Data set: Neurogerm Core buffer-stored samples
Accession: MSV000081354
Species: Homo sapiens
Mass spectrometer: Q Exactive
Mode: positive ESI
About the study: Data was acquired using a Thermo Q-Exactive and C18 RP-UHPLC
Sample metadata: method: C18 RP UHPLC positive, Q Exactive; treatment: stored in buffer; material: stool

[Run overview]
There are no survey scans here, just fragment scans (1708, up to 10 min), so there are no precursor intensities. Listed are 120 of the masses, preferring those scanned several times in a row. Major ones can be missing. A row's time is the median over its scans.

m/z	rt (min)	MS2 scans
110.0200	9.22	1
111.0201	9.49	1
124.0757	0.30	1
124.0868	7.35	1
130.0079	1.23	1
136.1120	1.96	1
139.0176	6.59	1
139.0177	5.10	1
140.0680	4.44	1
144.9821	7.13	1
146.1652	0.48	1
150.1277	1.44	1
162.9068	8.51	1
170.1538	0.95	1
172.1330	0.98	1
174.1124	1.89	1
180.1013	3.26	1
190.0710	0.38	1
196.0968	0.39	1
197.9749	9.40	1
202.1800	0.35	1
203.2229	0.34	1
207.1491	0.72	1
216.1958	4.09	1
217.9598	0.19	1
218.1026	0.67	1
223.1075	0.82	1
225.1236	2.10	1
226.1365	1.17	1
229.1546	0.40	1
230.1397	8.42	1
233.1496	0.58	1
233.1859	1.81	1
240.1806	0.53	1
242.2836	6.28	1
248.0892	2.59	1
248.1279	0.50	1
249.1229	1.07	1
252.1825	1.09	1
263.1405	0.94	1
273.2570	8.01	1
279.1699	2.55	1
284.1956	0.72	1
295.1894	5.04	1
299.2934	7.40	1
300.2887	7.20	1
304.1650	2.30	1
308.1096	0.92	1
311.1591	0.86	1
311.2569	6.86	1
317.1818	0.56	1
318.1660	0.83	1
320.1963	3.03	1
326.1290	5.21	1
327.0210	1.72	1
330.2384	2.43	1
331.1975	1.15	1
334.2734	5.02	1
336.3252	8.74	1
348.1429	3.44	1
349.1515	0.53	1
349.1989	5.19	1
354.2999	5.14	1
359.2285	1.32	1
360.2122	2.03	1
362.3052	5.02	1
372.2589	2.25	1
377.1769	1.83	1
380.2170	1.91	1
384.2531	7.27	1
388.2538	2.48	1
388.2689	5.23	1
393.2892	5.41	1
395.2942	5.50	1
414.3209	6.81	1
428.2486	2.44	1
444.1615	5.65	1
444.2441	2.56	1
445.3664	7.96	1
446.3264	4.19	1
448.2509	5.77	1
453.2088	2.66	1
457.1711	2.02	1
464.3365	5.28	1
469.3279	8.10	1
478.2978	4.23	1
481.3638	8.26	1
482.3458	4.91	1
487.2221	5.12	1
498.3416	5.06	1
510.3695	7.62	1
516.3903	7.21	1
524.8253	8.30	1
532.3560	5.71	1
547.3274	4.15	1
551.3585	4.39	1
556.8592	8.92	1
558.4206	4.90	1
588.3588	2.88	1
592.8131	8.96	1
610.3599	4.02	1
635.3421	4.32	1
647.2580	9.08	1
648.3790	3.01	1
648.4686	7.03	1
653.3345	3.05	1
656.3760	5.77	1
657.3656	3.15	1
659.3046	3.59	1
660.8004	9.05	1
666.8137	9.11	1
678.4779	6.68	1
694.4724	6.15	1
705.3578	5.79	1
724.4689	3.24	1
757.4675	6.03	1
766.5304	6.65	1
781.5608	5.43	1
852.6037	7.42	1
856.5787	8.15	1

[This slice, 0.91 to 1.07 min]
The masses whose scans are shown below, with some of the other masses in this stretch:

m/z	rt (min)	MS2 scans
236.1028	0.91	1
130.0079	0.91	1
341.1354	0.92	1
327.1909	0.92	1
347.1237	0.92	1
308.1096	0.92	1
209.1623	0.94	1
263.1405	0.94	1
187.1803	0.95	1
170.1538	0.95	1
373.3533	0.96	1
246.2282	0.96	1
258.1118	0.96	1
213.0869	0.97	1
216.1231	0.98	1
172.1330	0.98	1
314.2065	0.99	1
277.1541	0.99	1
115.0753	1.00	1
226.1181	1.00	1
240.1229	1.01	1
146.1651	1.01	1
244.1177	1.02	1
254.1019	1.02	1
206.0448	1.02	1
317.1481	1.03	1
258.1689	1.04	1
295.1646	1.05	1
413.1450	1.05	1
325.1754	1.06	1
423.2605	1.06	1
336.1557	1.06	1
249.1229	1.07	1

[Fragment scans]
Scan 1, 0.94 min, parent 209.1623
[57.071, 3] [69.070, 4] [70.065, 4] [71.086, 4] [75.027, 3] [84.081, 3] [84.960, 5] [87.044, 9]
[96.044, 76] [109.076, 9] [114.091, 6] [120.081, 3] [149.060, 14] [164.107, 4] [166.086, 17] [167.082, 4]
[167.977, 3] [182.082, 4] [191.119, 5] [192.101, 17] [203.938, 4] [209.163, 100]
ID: The ion is C10H22N2NaO+. Another ion of the same compound would help confirm this.

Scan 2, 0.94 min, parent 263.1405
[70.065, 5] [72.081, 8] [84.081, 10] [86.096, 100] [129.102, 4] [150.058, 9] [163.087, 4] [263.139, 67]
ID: Level 2: H-Ile-Met-OH | C11H22N2O3S | [M+H]+ | CCC(C)C(N)C(=O)NC(CCSC)C(=O)O The spectrum does not separate it from Leu-met (CSCCC(NC(=O)C(N)CC(C)C)C(=O)O). (Organic acids and derivatives > Carboxylic acids and derivatives).
Peaks: m/z 70.065 C4H8N+ | m/z 72.081 C4H10N+ | m/z 84.081 C5H10N+ | m/z 86.096 C5H12N+ | m/z 150.058 C5H12NO2S+ | m/z 263.139 C11H23N2O3S+ precursor

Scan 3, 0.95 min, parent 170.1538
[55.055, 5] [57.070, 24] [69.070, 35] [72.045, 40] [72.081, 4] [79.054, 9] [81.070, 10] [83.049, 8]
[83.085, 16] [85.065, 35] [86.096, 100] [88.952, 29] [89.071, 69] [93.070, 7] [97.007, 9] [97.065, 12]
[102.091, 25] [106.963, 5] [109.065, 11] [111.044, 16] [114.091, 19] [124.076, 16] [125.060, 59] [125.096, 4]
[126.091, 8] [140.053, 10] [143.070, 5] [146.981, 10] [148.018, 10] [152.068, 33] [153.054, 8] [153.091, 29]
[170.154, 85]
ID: The ion is C10H20NO+.
Peaks: m/z 55.055 C4H7+ | m/z 57.070 C4H9+ | m/z 69.070 C5H9+ | m/z 72.045 C3H6NO+ (loss of C7H14) | m/z 72.081 C4H10N+ (loss of C6H10O) | m/z 79.054 C6H7+ | m/z 81.070 C6H9+ (loss of C4H11NO) | m/z 83.049 C5H7O+ (loss of C5H13N) | m/z 83.085 C6H11+ (loss of C4H9NO) | m/z 85.065 C5H9O+ (loss of C5H11N) | m/z 86.096 C5H12N+ (loss of C5H8O) | m/z 93.070 C7H9+ | m/z 97.065 C6H9O+ (loss of C4H11N) | m/z 102.091 C5H12NO+ (loss of C5H8) | m/z 114.091 C6H12NO+ (loss of C4H8) | m/z 125.096 C8H13O+ (loss of C2H7N) | m/z 126.091 C7H12NO+ (loss of C3H8) | m/z 170.154 C10H20NO+ precursor

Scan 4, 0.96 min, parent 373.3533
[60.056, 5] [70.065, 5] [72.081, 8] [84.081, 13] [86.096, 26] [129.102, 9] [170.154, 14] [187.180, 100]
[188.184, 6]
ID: The ion is C20H45N4O2+.
Peaks: m/z 70.065 C4H8N+ | m/z 72.081 C4H10N+ | m/z 84.081 C5H10N+ | m/z 86.096 C5H12N+ | m/z 129.102 C6H13N2O+ | m/z 170.154 C10H20NO+ | m/z 187.180 C10H23N2O+

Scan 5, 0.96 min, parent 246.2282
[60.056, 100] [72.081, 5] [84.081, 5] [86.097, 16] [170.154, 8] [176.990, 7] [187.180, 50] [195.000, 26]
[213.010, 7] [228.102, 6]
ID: Unassigned.

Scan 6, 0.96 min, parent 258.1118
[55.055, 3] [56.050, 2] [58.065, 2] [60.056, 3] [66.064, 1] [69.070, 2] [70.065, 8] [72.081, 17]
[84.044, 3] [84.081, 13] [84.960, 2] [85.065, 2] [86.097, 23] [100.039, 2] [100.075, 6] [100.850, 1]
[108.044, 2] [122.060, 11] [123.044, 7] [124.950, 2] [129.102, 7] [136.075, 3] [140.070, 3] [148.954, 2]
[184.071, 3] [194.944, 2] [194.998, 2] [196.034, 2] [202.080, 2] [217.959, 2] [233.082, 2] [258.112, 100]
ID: Best ion formula, uncertain: C15H16NO3+.
Peaks: m/z 55.055 C4H7+ | m/z 56.050 C3H6N+ | m/z 58.065 C3H8N+ | m/z 69.070 C5H9+ | m/z 70.065 C4H8N+ | m/z 72.081 C4H10N+ | m/z 84.044 C4H6NO+ | m/z 84.081 C5H10N+ | m/z 85.065 C5H9O+ | m/z 100.039 C4H6NO2+ | m/z 100.075 C5H10NO+ | m/z 108.044 C6H6NO+ | m/z 122.060 C7H8NO+ | m/z 123.044 C7H7O2+ | m/z 136.075 C8H10NO+ | m/z 140.070 C7H10NO2+ | m/z 258.112 C15H16NO3+ precursor

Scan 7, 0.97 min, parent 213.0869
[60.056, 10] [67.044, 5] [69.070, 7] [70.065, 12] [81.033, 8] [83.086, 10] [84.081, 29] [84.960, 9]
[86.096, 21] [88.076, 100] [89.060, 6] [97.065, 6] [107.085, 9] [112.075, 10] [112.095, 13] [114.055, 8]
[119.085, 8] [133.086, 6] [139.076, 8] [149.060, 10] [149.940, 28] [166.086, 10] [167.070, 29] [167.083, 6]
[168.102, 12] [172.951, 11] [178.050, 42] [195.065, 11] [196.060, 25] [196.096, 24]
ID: The ion is C9H13N2O4+.
Peaks: m/z 69.070 C5H9+ | m/z 70.065 C4H8N+ | m/z 81.033 C5H5O+ | m/z 83.086 C6H11+ | m/z 84.081 C5H10N+ | m/z 88.076 C4H10NO+ | m/z 89.060 C4H9O2+ | m/z 97.065 C6H9O+ | m/z 107.085 C8H11+ | m/z 112.075 C6H10NO+ | m/z 114.055 C5H8NO2+ (loss of C4H5NO2) | m/z 139.076 C8H11O2+ (loss of CH2N2O2) | m/z 178.050 C9H8NO3+ (loss of H2O + NH3) | m/z 196.060 C9H10NO4+ (loss of NH3)

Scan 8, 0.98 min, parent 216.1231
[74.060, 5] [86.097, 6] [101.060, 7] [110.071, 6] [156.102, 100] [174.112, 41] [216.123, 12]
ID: Likely formula C10H17NO4 ([M+H]+, ion C10H18NO4+).
Peaks: m/z 74.060 C3H8NO+ | m/z 86.097 C5H12N+ | m/z 101.060 C5H9O2+ | m/z 156.102 C8H14NO2+ (loss of C2H4O2) | m/z 174.112 C8H16NO3+ (loss of C2H2O) | m/z 216.123 C10H18NO4+ precursor

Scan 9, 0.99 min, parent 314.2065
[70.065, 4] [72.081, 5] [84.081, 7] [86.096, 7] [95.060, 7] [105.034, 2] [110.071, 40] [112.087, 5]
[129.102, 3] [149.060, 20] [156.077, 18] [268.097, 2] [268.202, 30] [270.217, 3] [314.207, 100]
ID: Likely formula C15H27N3O4 ([M+H]+, ion C15H28N3O4+). Class: Carboxylic acids and derivatives.
Peaks: m/z 70.065 C4H8N+ | m/z 72.081 C4H10N+ | m/z 84.081 C5H10N+ | m/z 86.096 C5H12N+ | m/z 95.060 C5H7N2+ | m/z 105.034 C7H5O+ | m/z 110.071 C5H8N3+ | m/z 112.087 C5H10N3+ | m/z 129.102 C6H13N2O+ | m/z 149.060 C9H9O2+ | m/z 156.077 C6H10N3O2+ | m/z 268.202 C14H26N3O2+ (loss of CH2O2) | m/z 270.217 C14H28N3O2+ (loss of CO2) | m/z 314.207 C15H28N3O4+ precursor

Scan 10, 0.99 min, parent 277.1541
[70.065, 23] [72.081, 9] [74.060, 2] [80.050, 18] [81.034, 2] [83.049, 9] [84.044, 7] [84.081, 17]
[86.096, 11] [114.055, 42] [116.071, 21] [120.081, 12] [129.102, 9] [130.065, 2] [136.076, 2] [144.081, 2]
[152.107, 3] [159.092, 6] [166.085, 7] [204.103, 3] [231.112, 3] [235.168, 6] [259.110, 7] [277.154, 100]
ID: [M]+ of C15H21N2O3; best candidate, uncertain: O=C(O)C1CCCN1C(=O)CCCC[n+]1ccccc1. Class: Carboxylic acids and derivatives. This scan alone may not settle the call.
Peaks: m/z 70.065 C4H8N+ | m/z 72.081 C4H10N+ | m/z 74.060 C3H8NO+ | m/z 80.050 C5H6N+ | m/z 81.034 C5H5O+ | m/z 83.049 C5H7O+ | m/z 84.044 C4H6NO+ | m/z 84.081 C5H10N+ | m/z 86.096 C5H12N+ | m/z 114.055 C5H8NO2+ | m/z 116.071 C5H10NO2+ | m/z 120.081 C8H10N+ | m/z 129.102 C6H13N2O+ | m/z 130.065 C9H8N+ | m/z 136.076 C8H10NO+ | m/z 144.081 C10H10N+ | m/z 152.107 C9H14NO+ | m/z 159.092 C10H11N2+ | m/z 166.085 C9H12NO2+ | m/z 204.103 C12H14NO2+ (loss of C3H7NO) | m/z 231.112 C13H15N2O2+ (loss of C2H6O) | m/z 277.154 C15H21N2O3+ precursor
Ranked candidates for C15H21N2O3 [M]+: O=C(O)C1CCCN1C(=O)CCCC[n+]1ccccc1: 0.64 | something else: 0.36

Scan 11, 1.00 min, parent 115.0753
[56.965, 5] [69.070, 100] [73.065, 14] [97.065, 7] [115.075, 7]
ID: Likely formula C6H10O2 ([M+H]+, ion C6H11O2+). Class: Lactones.
Peaks: m/z 69.070 C5H9+ (loss of CH2O2) | m/z 73.065 C4H9O+ (loss of C2H2O) | m/z 97.065 C6H9O+ (loss of H2O) | m/z 115.075 C6H11O2+ precursor
Ranked candidates for C6H10O2 [M+H]+: Caprolactone, O=C1CCCCCO1: 0.31 | 5-Hexanolide, CC1CCCC(=O)O1: 0.05 | Gamma-Caprolactone, CCC1CCC(=O)O1: 0.04 | something else: 0.60

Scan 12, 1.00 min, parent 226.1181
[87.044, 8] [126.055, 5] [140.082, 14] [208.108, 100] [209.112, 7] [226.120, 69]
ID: Likely formula C10H15N3O3 ([M+H]+, ion C10H16N3O3+).
Peaks: m/z 87.044 C4H7O2+ | m/z 126.055 C6H8NO2+ | m/z 140.082 C6H10N3O+ (loss of C4H6O2) | m/z 208.108 C10H14N3O2+ (loss of H2O) | m/z 226.120 C10H16N3O3+ precursor
Ranked candidates for C10H15N3O3 [M+H]+: O=C(O)CCCn1nc2n(c1=O)CCCC2: 0.07 | 4-[(4-methoxy-6-methylpyrimidin-2-yl)amino]butanoic acid, COc1cc(C)nc(NCCCC(=O)O)n1: 0.07 | something else: 0.86

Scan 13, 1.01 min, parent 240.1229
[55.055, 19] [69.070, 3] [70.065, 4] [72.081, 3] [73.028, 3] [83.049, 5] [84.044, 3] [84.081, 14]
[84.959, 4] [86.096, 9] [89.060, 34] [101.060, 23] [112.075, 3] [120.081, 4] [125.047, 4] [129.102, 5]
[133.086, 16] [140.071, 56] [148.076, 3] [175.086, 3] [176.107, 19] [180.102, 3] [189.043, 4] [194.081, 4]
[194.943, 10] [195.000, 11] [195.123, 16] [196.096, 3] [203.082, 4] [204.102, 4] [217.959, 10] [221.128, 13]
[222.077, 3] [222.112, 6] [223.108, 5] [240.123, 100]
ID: The ion is C12H18NO4+.
Peaks: m/z 55.055 C4H7+ | m/z 69.070 C5H9+ | m/z 70.065 C4H8N+ | m/z 72.081 C4H10N+ | m/z 73.028 C3H5O2+ | m/z 83.049 C5H7O+ | m/z 84.044 C4H6NO+ | m/z 84.081 C5H10N+ | m/z 86.096 C5H12N+ | m/z 89.060 C4H9O2+ | m/z 101.060 C5H9O2+ | m/z 112.075 C6H10NO+ | m/z 120.081 C8H10N+ | m/z 133.086 C6H13O3+ | m/z 140.071 C7H10NO2+ | m/z 148.076 C9H10NO+ (loss of C3H8O3) | m/z 176.107 C11H14NO+ (loss of CH2O2 + H2O) | m/z 180.102 C10H14NO2+ (loss of C2H4O2) | m/z 194.081 C10H12NO3+ (loss of C2H6O) | m/z 196.096 C10H14NO3+ (loss of C2H4O) | m/z 204.102 C12H14NO2+ (loss of 2 H2O) | m/z 222.112 C12H16NO3+ (loss of H2O) | m/z 240.123 C12H18NO4+ precursor

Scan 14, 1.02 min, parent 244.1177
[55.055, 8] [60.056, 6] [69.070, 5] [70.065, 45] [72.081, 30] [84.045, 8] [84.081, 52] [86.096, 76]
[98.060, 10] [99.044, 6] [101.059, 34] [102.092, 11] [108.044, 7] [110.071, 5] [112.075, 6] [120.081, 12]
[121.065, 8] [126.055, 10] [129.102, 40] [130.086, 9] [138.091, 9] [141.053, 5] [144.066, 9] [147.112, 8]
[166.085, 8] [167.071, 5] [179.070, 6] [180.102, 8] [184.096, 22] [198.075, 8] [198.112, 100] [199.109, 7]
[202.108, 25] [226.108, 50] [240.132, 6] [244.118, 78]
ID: Likely formula C11H17NO5 ([M+H]+, ion C11H18NO5+). Class: Carboxylic acids and derivatives.
Peaks: m/z 55.055 C4H7+ | m/z 69.070 C5H9+ | m/z 70.065 C4H8N+ | m/z 72.081 C4H10N+ | m/z 84.045 C4H6NO+ | m/z 84.081 C5H10N+ | m/z 86.096 C5H12N+ | m/z 98.060 C5H8NO+ | m/z 99.044 C5H7O2+ | m/z 101.059 C5H9O2+ | m/z 102.092 C5H12NO+ | m/z 108.044 C6H6NO+ | m/z 112.075 C6H10NO+ | m/z 120.081 C8H10N+ | m/z 121.065 C8H9O+ | m/z 126.055 C6H8NO2+ | m/z 130.086 C6H12NO2+ | m/z 138.091 C8H12NO+ | m/z 144.066 C6H10NO3+ | m/z 166.085 C9H12NO2+ (loss of C2H6O3) | m/z 167.071 C9H11O3+ (loss of C2H7NO2) | m/z 179.070 C10H11O3+ | m/z 180.102 C10H14NO2+ (loss of CH2O2 + H2O) | m/z 184.096 C9H14NO3+ (loss of C2H4O2) | m/z 198.075 C9H12NO4+ (loss of C2H6O) | m/z 198.112 C10H16NO3+ (loss of CH2O2) | m/z 202.108 C9H16NO4+ (loss of C2H2O) | m/z 226.108 C11H16NO4+ (loss of H2O) | m/z 244.118 C11H18NO5+ precursor
Ranked candidates for C11H17NO5 [M+H]+: CC(C)C(NC(=O)CC=CCC(=O)O)C(=O)O (in silico): 0.11 | something else: 0.89

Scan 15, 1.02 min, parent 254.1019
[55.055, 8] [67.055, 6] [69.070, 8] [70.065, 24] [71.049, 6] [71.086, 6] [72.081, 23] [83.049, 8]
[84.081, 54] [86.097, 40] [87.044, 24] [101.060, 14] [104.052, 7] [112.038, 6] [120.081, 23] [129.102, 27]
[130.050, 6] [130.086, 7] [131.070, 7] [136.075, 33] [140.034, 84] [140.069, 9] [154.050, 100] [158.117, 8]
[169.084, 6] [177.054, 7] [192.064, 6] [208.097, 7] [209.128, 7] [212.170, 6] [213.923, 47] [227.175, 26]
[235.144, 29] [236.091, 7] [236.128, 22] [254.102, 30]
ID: Likely formula C12H15NO5 ([M+H]+, ion C12H16NO5+).
Peaks: m/z 55.055 C4H7+ | m/z 67.055 C5H7+ | m/z 69.070 C5H9+ | m/z 70.065 C4H8N+ | m/z 71.049 C4H7O+ | m/z 71.086 C5H11+ | m/z 72.081 C4H10N+ | m/z 83.049 C5H7O+ | m/z 84.081 C5H10N+ | m/z 86.097 C5H12N+ | m/z 87.044 C4H7O2+ | m/z 101.060 C5H9O2+ | m/z 112.038 C5H6NO2+ | m/z 120.081 C8H10N+ | m/z 130.050 C5H8NO3+ | m/z 130.086 C6H12NO2+ | m/z 131.070 C6H11O3+ | m/z 136.075 C8H10NO+ | m/z 140.034 C6H6NO3+ | m/z 154.050 C7H8NO3+ | m/z 177.054 C10H9O3+ (loss of C2H7NO2) | m/z 208.097 C11H14NO3+ (loss of CH2O2) | m/z 236.091 C12H14NO4+ (loss of H2O) | m/z 254.102 C12H16NO5+ precursor

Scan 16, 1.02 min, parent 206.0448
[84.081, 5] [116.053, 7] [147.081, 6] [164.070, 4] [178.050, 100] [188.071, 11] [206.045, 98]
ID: Likely formula C10H7NO4 ([M+H]+, ion C10H8NO4+). Class: Quinolines and derivatives. This scan alone may not settle the call.
Peaks: m/z 178.050 C9H8NO3+ (loss of CO) | m/z 206.045 C10H8NO4+ precursor
Ranked candidates for C10H7NO4 [M+H]+: xanthurenic acid, O=C(O)c1cc(O)c2cccc(O)c2n1: 0.23 | 6-hydroxykynurenic acid, O=C(O)c1cc(=O)c2cc(O)ccc2[nH]1: 0.04 | something else: 0.73

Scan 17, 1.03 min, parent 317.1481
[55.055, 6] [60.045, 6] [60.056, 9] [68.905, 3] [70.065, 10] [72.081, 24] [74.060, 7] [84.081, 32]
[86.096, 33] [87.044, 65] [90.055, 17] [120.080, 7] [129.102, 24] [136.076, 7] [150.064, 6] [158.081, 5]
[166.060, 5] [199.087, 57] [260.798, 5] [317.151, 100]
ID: Formula candidates: C17H21N2O4+, score 0.42. Fragments with one fitting formula: 158.081 C7H12NO3+, 136.076 C8H10NO+, 129.102 C6H13N2O+, 120.080 C8H10N+, 90.055 C3H8NO2+, 87.044 C4H7O2+, 86.096 C5H12N+, 84.081 C5H10N+, 74.060 C3H8NO+, 72.081 C4H10N+, 70.065 C4H8N+, 60.045 C2H6NO+, 55.055 C4H7+. Possible markers: 86.096 (leucine or isoleucine immonium), 84.081 (lysine or pipecolate immonium), 70.065 (proline immonium).

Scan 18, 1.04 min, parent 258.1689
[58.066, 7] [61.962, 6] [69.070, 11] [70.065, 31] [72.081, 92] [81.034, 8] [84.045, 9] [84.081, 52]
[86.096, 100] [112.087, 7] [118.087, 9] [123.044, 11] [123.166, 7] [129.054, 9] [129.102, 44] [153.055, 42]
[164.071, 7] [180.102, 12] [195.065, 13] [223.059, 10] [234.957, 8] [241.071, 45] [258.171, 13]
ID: Best ion formula, uncertain: C13H24NO4+. This spectrum alone may not be enough to confirm it.
Peaks: m/z 58.066 C3H8N+ | m/z 69.070 C5H9+ | m/z 70.065 C4H8N+ | m/z 72.081 C4H10N+ | m/z 81.034 C5H5O+ | m/z 84.045 C4H6NO+ | m/z 84.081 C5H10N+ | m/z 86.096 C5H12N+ | m/z 118.087 C5H12NO2+ | m/z 123.044 C7H7O2+ | m/z 129.054 C6H9O3+ | m/z 180.102 C10H14NO2+ | m/z 258.171 C13H24NO4+ precursor
Ranked candidates for C13H23NO4 [M+H]+: 4-oxo-4-(2,2,6,6-tetramethylpiperidin-4-yl)oxybutanoic acid, CC1(C)CC(OC(=O)CCC(=O)O)CC(C)(C)N1: 0.28 | COC(=O)CC(=O)OC1CC(C)(C)NC(C)(C)C1: 0.10 | something else: 0.62

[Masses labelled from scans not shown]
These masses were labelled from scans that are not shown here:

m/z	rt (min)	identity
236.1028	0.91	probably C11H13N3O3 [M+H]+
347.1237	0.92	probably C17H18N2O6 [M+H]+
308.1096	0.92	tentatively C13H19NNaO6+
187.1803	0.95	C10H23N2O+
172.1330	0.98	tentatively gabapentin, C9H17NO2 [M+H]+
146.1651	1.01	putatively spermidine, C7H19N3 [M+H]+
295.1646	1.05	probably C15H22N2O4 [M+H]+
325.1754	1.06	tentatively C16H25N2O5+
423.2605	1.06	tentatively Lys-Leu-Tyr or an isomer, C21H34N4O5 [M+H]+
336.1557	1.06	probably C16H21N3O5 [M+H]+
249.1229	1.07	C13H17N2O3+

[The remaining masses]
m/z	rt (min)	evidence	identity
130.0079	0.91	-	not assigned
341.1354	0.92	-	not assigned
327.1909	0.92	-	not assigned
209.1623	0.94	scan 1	probably C10H22N2NaO+
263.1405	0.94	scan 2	putatively H-Ile-Met-OH or an isomer, C11H22N2O3S [M+H]+
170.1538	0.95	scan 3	C10H20NO+
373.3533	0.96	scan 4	C20H45N4O2+
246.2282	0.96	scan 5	not assigned
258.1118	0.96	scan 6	tentatively C15H16NO3+
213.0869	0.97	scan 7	C9H13N2O4+
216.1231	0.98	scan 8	probably C10H17NO4 [M+H]+
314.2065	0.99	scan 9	probably C15H27N3O4 [M+H]+
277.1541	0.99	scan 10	tentatively O=C(O)C1CCCN1C(=O)CCCC[n+]1ccccc1, C15H21N2O3 [M]+
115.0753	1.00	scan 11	probably C6H10O2 [M+H]+
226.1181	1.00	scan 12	probably C10H15N3O3 [M+H]+
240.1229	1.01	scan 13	C12H18NO4+
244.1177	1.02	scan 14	probably C11H17NO5 [M+H]+
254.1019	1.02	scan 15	probably C12H15NO5 [M+H]+
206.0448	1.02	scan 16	probably C10H7NO4 [M+H]+
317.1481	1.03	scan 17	not assigned
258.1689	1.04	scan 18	tentatively C13H24NO4+
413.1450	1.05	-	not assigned